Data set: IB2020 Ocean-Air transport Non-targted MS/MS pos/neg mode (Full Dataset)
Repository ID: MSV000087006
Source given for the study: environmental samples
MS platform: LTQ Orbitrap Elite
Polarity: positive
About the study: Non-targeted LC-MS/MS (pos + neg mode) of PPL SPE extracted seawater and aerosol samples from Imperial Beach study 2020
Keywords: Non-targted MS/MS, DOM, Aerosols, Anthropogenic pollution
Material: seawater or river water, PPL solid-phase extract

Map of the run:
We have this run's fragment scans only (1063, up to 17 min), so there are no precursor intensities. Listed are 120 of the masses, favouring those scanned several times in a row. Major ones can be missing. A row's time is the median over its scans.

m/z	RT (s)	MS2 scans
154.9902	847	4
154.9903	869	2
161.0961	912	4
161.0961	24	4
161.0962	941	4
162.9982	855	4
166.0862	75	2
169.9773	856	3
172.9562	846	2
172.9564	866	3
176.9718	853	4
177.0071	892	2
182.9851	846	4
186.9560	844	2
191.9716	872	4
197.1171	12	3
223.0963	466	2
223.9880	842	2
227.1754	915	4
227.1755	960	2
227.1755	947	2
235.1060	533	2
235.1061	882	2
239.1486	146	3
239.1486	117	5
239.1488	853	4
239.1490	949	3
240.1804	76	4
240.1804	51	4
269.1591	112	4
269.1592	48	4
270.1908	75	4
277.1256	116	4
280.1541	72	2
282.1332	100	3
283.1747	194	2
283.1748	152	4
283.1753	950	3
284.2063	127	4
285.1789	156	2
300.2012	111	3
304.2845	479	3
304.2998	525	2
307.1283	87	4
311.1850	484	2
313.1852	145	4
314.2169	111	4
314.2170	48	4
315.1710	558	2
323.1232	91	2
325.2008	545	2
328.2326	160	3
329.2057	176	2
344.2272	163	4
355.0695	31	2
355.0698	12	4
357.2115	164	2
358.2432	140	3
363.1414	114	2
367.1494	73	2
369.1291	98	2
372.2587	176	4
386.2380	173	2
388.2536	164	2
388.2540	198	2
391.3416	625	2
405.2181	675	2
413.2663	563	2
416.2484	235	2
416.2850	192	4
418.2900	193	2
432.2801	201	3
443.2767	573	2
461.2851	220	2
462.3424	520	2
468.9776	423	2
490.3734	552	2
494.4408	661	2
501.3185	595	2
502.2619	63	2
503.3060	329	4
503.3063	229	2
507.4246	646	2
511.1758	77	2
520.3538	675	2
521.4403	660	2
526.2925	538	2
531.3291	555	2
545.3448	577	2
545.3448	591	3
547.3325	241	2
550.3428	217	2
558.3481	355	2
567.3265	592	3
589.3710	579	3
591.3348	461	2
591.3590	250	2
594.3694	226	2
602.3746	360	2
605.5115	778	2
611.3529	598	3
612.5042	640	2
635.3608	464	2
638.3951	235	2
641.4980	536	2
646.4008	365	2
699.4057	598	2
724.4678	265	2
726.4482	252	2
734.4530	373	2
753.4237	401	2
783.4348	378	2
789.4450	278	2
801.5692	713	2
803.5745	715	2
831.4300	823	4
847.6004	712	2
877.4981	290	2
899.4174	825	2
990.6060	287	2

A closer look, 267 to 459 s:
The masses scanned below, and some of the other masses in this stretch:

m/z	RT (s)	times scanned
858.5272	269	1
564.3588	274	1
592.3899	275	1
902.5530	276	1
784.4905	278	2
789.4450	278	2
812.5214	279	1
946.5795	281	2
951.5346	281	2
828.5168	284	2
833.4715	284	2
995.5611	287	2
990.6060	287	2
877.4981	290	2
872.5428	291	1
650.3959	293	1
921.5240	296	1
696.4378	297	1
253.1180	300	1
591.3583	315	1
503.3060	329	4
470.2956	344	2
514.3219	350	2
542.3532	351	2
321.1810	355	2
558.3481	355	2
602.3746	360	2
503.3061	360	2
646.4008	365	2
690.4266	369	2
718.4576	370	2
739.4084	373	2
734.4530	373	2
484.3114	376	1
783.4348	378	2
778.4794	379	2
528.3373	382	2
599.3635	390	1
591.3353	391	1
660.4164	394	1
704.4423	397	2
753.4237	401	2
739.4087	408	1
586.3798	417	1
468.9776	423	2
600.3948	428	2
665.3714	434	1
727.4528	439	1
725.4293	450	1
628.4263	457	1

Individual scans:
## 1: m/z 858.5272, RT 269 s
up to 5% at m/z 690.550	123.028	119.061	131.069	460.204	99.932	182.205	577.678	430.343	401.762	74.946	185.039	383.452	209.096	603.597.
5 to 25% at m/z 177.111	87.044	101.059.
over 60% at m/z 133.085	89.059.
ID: Ion formula probably C37H80NO20+.
Peak formulas, by exact mass: 87.044: C4H7O2+; 89.059: C4H9O2+; 101.059: C5H9O2+; 177.111: C8H17O4+

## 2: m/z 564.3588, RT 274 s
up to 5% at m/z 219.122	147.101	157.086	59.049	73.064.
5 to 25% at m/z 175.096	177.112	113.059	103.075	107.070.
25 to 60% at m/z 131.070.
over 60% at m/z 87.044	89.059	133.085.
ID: [M+NH4]+ of C24H50O13, probably dodecaethylene glycol, OCCOCCOCCOCCOCCOCCOCCOCCOCCOCCOCCOCCO. Likely class: Organooxygen compounds.
Possible structures for C24H50O13 [M+NH4]+ (probability): dodecaethylene glycol, OCCOCCOCCOCCOCCOCCOCCOCCOCCOCCOCCOCCO (0.85); not listed (0.15)
Peak formulas, by exact mass: 87.044: C4H7O2+; 89.059: C4H9O2+; 103.075: C5H11O2+; 107.070: C4H11O3+; 113.059: C6H9O2+; 131.070: C6H11O3+; 175.096: C8H15O4+; 177.112: C8H17O4+; 219.122: C10H19O5+

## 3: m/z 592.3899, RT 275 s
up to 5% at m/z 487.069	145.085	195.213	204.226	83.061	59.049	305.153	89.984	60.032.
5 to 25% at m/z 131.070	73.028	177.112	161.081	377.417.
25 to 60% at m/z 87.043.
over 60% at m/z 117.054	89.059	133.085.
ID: Tentatively OCCOCCOCCOCCOCCOCCCCOCCOCCOCCOCCOCCOCCO or a related isomer (C26H54O13, [M+NH4]+). Likely class: Organooxygen compounds.
Peak formulas, by exact mass: 59.049: C3H7O+; 73.028: C3H5O2+; 87.043: C4H7O2+; 89.059: C4H9O2+; 117.054: C5H9O3+; 131.070: C6H11O3+; 145.085: C7H13O3+; 177.112: C8H17O4+

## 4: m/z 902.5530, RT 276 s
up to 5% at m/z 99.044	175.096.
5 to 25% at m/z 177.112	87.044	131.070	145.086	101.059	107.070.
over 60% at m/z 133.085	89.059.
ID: Ion formula probably C39H84NO21+.
Peak formulas, by exact mass: 87.044: C4H7O2+; 89.059: C4H9O2+; 99.044: C5H7O2+; 101.059: C5H9O2+; 107.070: C4H11O3+; 131.070: C6H11O3+; 145.086: C7H13O3+; 177.112: C8H17O4+

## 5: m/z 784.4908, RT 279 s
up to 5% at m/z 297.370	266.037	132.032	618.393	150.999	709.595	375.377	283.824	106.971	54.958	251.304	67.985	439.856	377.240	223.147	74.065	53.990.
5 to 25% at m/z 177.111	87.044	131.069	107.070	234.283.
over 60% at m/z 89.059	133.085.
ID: [M+NH4]+ of C34H70O18, probably HO-PEG17-OH, OCCOCCOCCOCCOCCOCCOCCOCCOCCOCCOCCOCCOCCOCCOCCOCCOCCO. Likely class: Organooxygen compounds.
Possible structures for C34H70O18 [M+NH4]+ (probability): HO-PEG17-OH, OCCOCCOCCOCCOCCOCCOCCOCCOCCOCCOCCOCCOCCOCCOCCOCCOCCO (0.85); not listed (0.15)
Peak formulas, by exact mass: 87.044: C4H7O2+; 89.059: C4H9O2+; 107.070: C4H11O3+; 131.069: C6H11O3+; 177.111: C8H17O4+

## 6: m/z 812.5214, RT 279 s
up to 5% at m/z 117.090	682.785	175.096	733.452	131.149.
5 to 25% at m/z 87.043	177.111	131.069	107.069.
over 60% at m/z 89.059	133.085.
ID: Likely formula C36H74O18 ([M+NH4]+, ion C36H78NO18+). Likely class: Organooxygen compounds.
Peak formulas, by exact mass: 87.043: C4H7O2+; 89.059: C4H9O2+; 107.069: C4H11O3+; 117.090: C6H13O2+; 131.069: C6H11O3+; 177.111: C8H17O4+

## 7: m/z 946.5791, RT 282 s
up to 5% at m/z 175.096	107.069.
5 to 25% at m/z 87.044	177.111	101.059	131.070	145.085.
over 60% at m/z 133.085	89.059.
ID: Likely formula C41H84O22 ([M+NH4]+, ion C41H88NO22+).
Peak formulas, by exact mass: 87.044: C4H7O2+; 89.059: C4H9O2+; 101.059: C5H9O2+; 107.069: C4H11O3+; 131.070: C6H11O3+; 145.085: C7H13O3+; 175.096: C8H15O4+; 177.111: C8H17O4+

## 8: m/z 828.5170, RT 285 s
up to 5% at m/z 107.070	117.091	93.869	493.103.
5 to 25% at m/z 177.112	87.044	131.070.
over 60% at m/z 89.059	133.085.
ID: Tentatively OCCOCCOCCOCCOCCOCCOCCOCCOCCOCCOCCOCCOCCOCCOCCOCCOCCOCCO (C36H74O19, [M+NH4]+). Likely class: Organooxygen compounds.
Possible structures for C36H74O19 [M+NH4]+ (probability): OCCOCCOCCOCCOCCOCCOCCOCCOCCOCCOCCOCCOCCOCCOCCOCCOCCOCCO (0.69); not listed (0.31)
Peak formulas, by exact mass: 87.044: C4H7O2+; 89.059: C4H9O2+; 107.070: C4H11O3+; 131.070: C6H11O3+; 177.112: C8H17O4+

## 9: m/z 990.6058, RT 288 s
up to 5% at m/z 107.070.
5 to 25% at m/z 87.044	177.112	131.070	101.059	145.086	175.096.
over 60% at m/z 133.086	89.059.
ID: By mass alone: 131.070 C6H11O3+, 101.059 C5H9O2+, 89.059 C4H9O2+, 87.044 C4H7O2+.

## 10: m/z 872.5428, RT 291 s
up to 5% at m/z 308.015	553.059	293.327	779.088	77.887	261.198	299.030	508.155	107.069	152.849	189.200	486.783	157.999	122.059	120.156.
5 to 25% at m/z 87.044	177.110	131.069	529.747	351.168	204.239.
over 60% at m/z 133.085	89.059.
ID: By mass alone: 89.059 C4H9O2+, 87.044 C4H7O2+.

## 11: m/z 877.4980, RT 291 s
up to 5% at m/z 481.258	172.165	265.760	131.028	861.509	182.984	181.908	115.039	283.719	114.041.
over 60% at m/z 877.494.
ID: Ion formula probably C38H78NaO20+. Another ion of the same compound would help confirm this.

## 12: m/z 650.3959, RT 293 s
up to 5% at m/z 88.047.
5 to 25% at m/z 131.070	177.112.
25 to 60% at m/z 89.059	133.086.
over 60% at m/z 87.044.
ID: [M+NH4]+ of C28H56O15, probably CC(=O)OCCOCCOCCOCCOCCOCCOCCOCCOCCOCCOCCOCCOCCO. Likely class: Carboxylic acids and derivatives.
Possible structures for C28H56O15 [M+NH4]+ (probability): CC(=O)OCCOCCOCCOCCOCCOCCOCCOCCOCCOCCOCCOCCOCCO (0.75); not listed (0.25)
Peak formulas, by exact mass: 87.044: C4H7O2+; 89.059: C4H9O2+; 131.070: C6H11O3+; 177.112: C8H17O4+

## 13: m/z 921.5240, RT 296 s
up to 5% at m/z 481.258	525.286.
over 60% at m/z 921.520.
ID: Likely formula C40H82O21 ([M+Na]+, ion C40H82NaO21+).
Possible structures for C40H82O21 [M+Na]+ (probability): OCCOCCOCCOCCOCCOCCOCCOCCOCCOCCOCCOCCOCCOCCOCCOCCOCCOCCOCCOCCO (0.41); not listed (0.59)
Peak formulas, by exact mass: 481.258: C20H42NaO11+; 525.286: C22H46NaO12+; 921.520: C40H82NaO21+ (precursor)

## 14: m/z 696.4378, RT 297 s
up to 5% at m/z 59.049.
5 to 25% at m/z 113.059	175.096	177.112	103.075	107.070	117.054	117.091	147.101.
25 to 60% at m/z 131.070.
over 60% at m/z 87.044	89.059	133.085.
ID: Tentatively HO-PEG15-OH, OCCOCCOCCOCCOCCOCCOCCOCCOCCOCCOCCOCCOCCOCCOCCO (C30H62O16, [M+NH4]+).
Possible structures for C30H62O16 [M+NH4]+ (probability): HO-PEG15-OH, OCCOCCOCCOCCOCCOCCOCCOCCOCCOCCOCCOCCOCCOCCOCCO (0.54); COC(COCCOCCOCCOCCOCCOCCOCCOCCOCCOCCOCCOCCOCCO)OC (in silico) (0.03); not listed (0.43)
Peak formulas, by exact mass: 59.049: C3H7O+; 87.044: C4H7O2+; 89.059: C4H9O2+; 103.075: C5H11O2+; 107.070: C4H11O3+; 113.059: C6H9O2+; 117.054: C5H9O3+; 117.091: C6H13O2+; 131.070: C6H11O3+; 147.101: C7H15O3+; 175.096: C8H15O4+; 177.112: C8H17O4+

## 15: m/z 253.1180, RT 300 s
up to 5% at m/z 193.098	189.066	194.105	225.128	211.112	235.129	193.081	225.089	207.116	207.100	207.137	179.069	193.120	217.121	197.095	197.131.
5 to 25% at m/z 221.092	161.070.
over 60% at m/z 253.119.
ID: Candidate ion formulas, none certain: C12H17N2O4+, score 0.90. If right, neutral C12H16N2O4, [M+H]+. Under C12H17N2O4+: fragment formulas: 221.092 C11H13N2O3+, 189.066 C10H9N2O2+, 161.070 C9H9N2O+. Neutral losses: CH4O to 221.092.

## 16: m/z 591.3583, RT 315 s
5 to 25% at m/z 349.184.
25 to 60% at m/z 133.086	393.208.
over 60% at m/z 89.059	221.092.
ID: [M+H]+ of C26H54O14, probably HO-PEG13-OH, OCCOCCOCCOCCOCCOCCOCCOCCOCCOCCOCCOCCOCCO. A better scan would help confirm this.
Possible structures for C26H54O14 [M+H]+ (probability): HO-PEG13-OH, OCCOCCOCCOCCOCCOCCOCCOCCOCCOCCOCCOCCOCCO (0.77); not listed (0.23)
Peak formulas, by exact mass: 89.059: C4H9O2+

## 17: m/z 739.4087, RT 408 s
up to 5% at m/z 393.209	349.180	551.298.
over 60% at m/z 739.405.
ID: Likely formula C33H64O16 ([M+Na]+, ion C33H64NaO16+). Another ion of the same compound would help confirm this.
Peak formulas, by exact mass: 349.180: C14H30NaO8+; 739.405: C33H64NaO16+ (precursor)

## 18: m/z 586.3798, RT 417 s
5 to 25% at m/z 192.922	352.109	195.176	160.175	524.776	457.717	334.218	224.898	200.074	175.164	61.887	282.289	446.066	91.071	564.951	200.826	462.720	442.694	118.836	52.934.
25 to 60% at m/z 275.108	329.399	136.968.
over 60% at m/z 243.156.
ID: The ion is C27H56NO12+. A better scan would help confirm this. Some main peaks are unassigned, so the spectrum may be mixed.

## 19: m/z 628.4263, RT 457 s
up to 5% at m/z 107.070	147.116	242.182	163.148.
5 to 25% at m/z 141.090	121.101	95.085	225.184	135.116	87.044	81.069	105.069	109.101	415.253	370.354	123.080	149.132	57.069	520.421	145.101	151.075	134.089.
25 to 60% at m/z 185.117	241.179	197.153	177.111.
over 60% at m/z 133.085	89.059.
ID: Likely formula C30H58O12 ([M+NH4]+, ion C30H62NO12+).
Peak formulas, by exact mass: 57.069: C4H9+; 81.069: C6H9+; 87.044: C4H7O2+; 89.059: C4H9O2+; 95.085: C7H11+; 105.069: C8H9+; 107.070: C4H11O3+; 109.101: C8H13+; 121.101: C9H13+; 123.080: C8H11O+; 135.116: C10H15+; 141.090: C8H13O2+; 145.101: C11H13+; 147.116: C11H15+; 149.132: C11H17+; 151.075: C9H11O2+; 177.111: C8H17O4+; 185.117: C10H17O3+; 197.153: C12H21O2+; 225.184: C14H25O2+; 241.179: C14H25O3+; 415.253: C18H39O10+

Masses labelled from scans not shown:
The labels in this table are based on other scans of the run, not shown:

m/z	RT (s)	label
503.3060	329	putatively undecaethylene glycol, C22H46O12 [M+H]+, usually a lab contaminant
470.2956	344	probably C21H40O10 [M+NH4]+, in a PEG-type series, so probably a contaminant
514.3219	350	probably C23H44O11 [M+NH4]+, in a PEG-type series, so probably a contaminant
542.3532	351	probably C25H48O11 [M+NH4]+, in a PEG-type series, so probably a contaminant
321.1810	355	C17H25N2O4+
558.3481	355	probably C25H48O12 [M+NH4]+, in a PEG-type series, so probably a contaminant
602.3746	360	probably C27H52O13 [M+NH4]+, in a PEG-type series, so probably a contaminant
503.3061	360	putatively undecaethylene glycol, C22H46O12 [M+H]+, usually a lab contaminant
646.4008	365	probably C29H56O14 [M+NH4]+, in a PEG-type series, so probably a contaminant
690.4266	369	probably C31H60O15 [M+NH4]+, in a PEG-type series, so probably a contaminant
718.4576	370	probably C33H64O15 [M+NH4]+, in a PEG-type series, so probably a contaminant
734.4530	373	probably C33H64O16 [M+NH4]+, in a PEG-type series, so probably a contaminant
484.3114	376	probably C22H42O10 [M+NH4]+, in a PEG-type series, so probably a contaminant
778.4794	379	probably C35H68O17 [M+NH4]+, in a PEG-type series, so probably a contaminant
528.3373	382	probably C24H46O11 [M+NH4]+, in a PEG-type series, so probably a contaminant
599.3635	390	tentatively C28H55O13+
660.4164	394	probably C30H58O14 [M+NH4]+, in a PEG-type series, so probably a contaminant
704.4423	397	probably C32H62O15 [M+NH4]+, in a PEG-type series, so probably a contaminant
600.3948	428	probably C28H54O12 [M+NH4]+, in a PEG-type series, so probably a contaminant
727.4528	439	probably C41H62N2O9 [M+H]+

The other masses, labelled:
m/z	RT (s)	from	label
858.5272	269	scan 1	tentatively C37H80NO20+, in a PEG-type series, so probably a contaminant
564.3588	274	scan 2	likely dodecaethylene glycol, C24H50O13 [M+NH4]+, usually a lab contaminant
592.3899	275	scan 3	tentatively OCCOCCOCCOCCOCCOCCCCOCCOCCOCCOCCOCCOCCO or an isomer, C26H54O13 [M+NH4]+, usually a lab contaminant
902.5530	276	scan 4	tentatively C39H84NO21+, in a PEG-type series, so probably a contaminant
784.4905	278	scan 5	likely HO-PEG17-OH, C34H70O18 [M+NH4]+, usually a lab contaminant
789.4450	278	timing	probably [M+Na]+ of the molecule that gives 784.4905 (likely HO-PEG17-OH), usually a lab contaminant
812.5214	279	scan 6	probably C36H74O18 [M+NH4]+
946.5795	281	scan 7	probably C41H84O22 [M+NH4]+, in a PEG-type series, so probably a contaminant
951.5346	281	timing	probably [M+Na]+ of the molecule that gives 946.5795 (C41H84O22), in a PEG-type series, so probably a contaminant
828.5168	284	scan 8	tentatively OCCOCCOCCOCCOCCOCCOCCOCCOCCOCCOCCOCCOCCOCCOCCOCCOCCOCCO, C36H74O19 [M+NH4]+, usually a lab contaminant
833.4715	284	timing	probably [M+Na]+ of the molecule that gives 828.5168 (C36H74O19), usually a lab contaminant
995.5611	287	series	probably a PEG-type polymer or detergent, in a series 44.026 Da apart in neutral mass
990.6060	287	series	probably a PEG-type polymer or detergent, in a series 44.026 Da apart in neutral mass
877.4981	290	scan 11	tentatively C38H78NaO20+, in a PEG-type series, so probably a contaminant
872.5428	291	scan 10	no label
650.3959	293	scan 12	likely CC(=O)OCCOCCOCCOCCOCCOCCOCCOCCOCCOCCOCCOCCOCCO, C28H56O15 [M+NH4]+, usually a lab contaminant
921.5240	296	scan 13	probably C40H82O21 [M+Na]+, in a PEG-type series, so probably a contaminant
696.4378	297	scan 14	tentatively HO-PEG15-OH, C30H62O16 [M+NH4]+, usually a lab contaminant
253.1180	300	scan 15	no label
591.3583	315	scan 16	likely HO-PEG13-OH, C26H54O14 [M+H]+, usually a lab contaminant
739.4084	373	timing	probably [M+Na]+ of the molecule that gives 734.4530 (C33H64O16), in a PEG-type series, so probably a contaminant
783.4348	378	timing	probably [M+Na]+ of the molecule that gives 778.4794 (C35H68O17), in a PEG-type series, so probably a contaminant
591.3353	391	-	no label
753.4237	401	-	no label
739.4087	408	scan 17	probably C33H64O16 [M+Na]+
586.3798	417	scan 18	probably C27H56NO12+ (the spectrum may be mixed)
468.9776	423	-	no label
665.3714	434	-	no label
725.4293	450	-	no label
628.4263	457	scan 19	probably C30H58O12 [M+NH4]+

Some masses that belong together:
- At 278 s, 2 masses probably come from one molecule, likely HO-PEG17-OH (C34H70O18), usually a lab contaminant: 784.4905 [M+NH4]+ and 789.4450 [M+Na]+.
- At 281 s, 2 masses probably come from one molecule, C41H84O22, in a PEG-type series, so probably a contaminant: 946.5795 [M+NH4]+ and 951.5346 [M+Na]+.
- At 284 s, 2 masses probably come from one molecule, tentatively OCCOCCOCCOCCOCCOCCOCCOCCOCCOCCOCCOCCOCCOCCOCCOCCOCCOCCO (C36H74O19), usually a lab contaminant: 828.5168 [M+NH4]+ and 833.4715 [M+Na]+.
- At 373 s, 2 masses probably come from one molecule, C33H64O16, in a PEG-type series, so probably a contaminant: 734.4530 [M+NH4]+ and 739.4084 [M+Na]+.
- At 379 s, 2 masses probably come from one molecule, C35H68O17, in a PEG-type series, so probably a contaminant: 778.4794 [M+NH4]+ and 783.4348 [M+Na]+.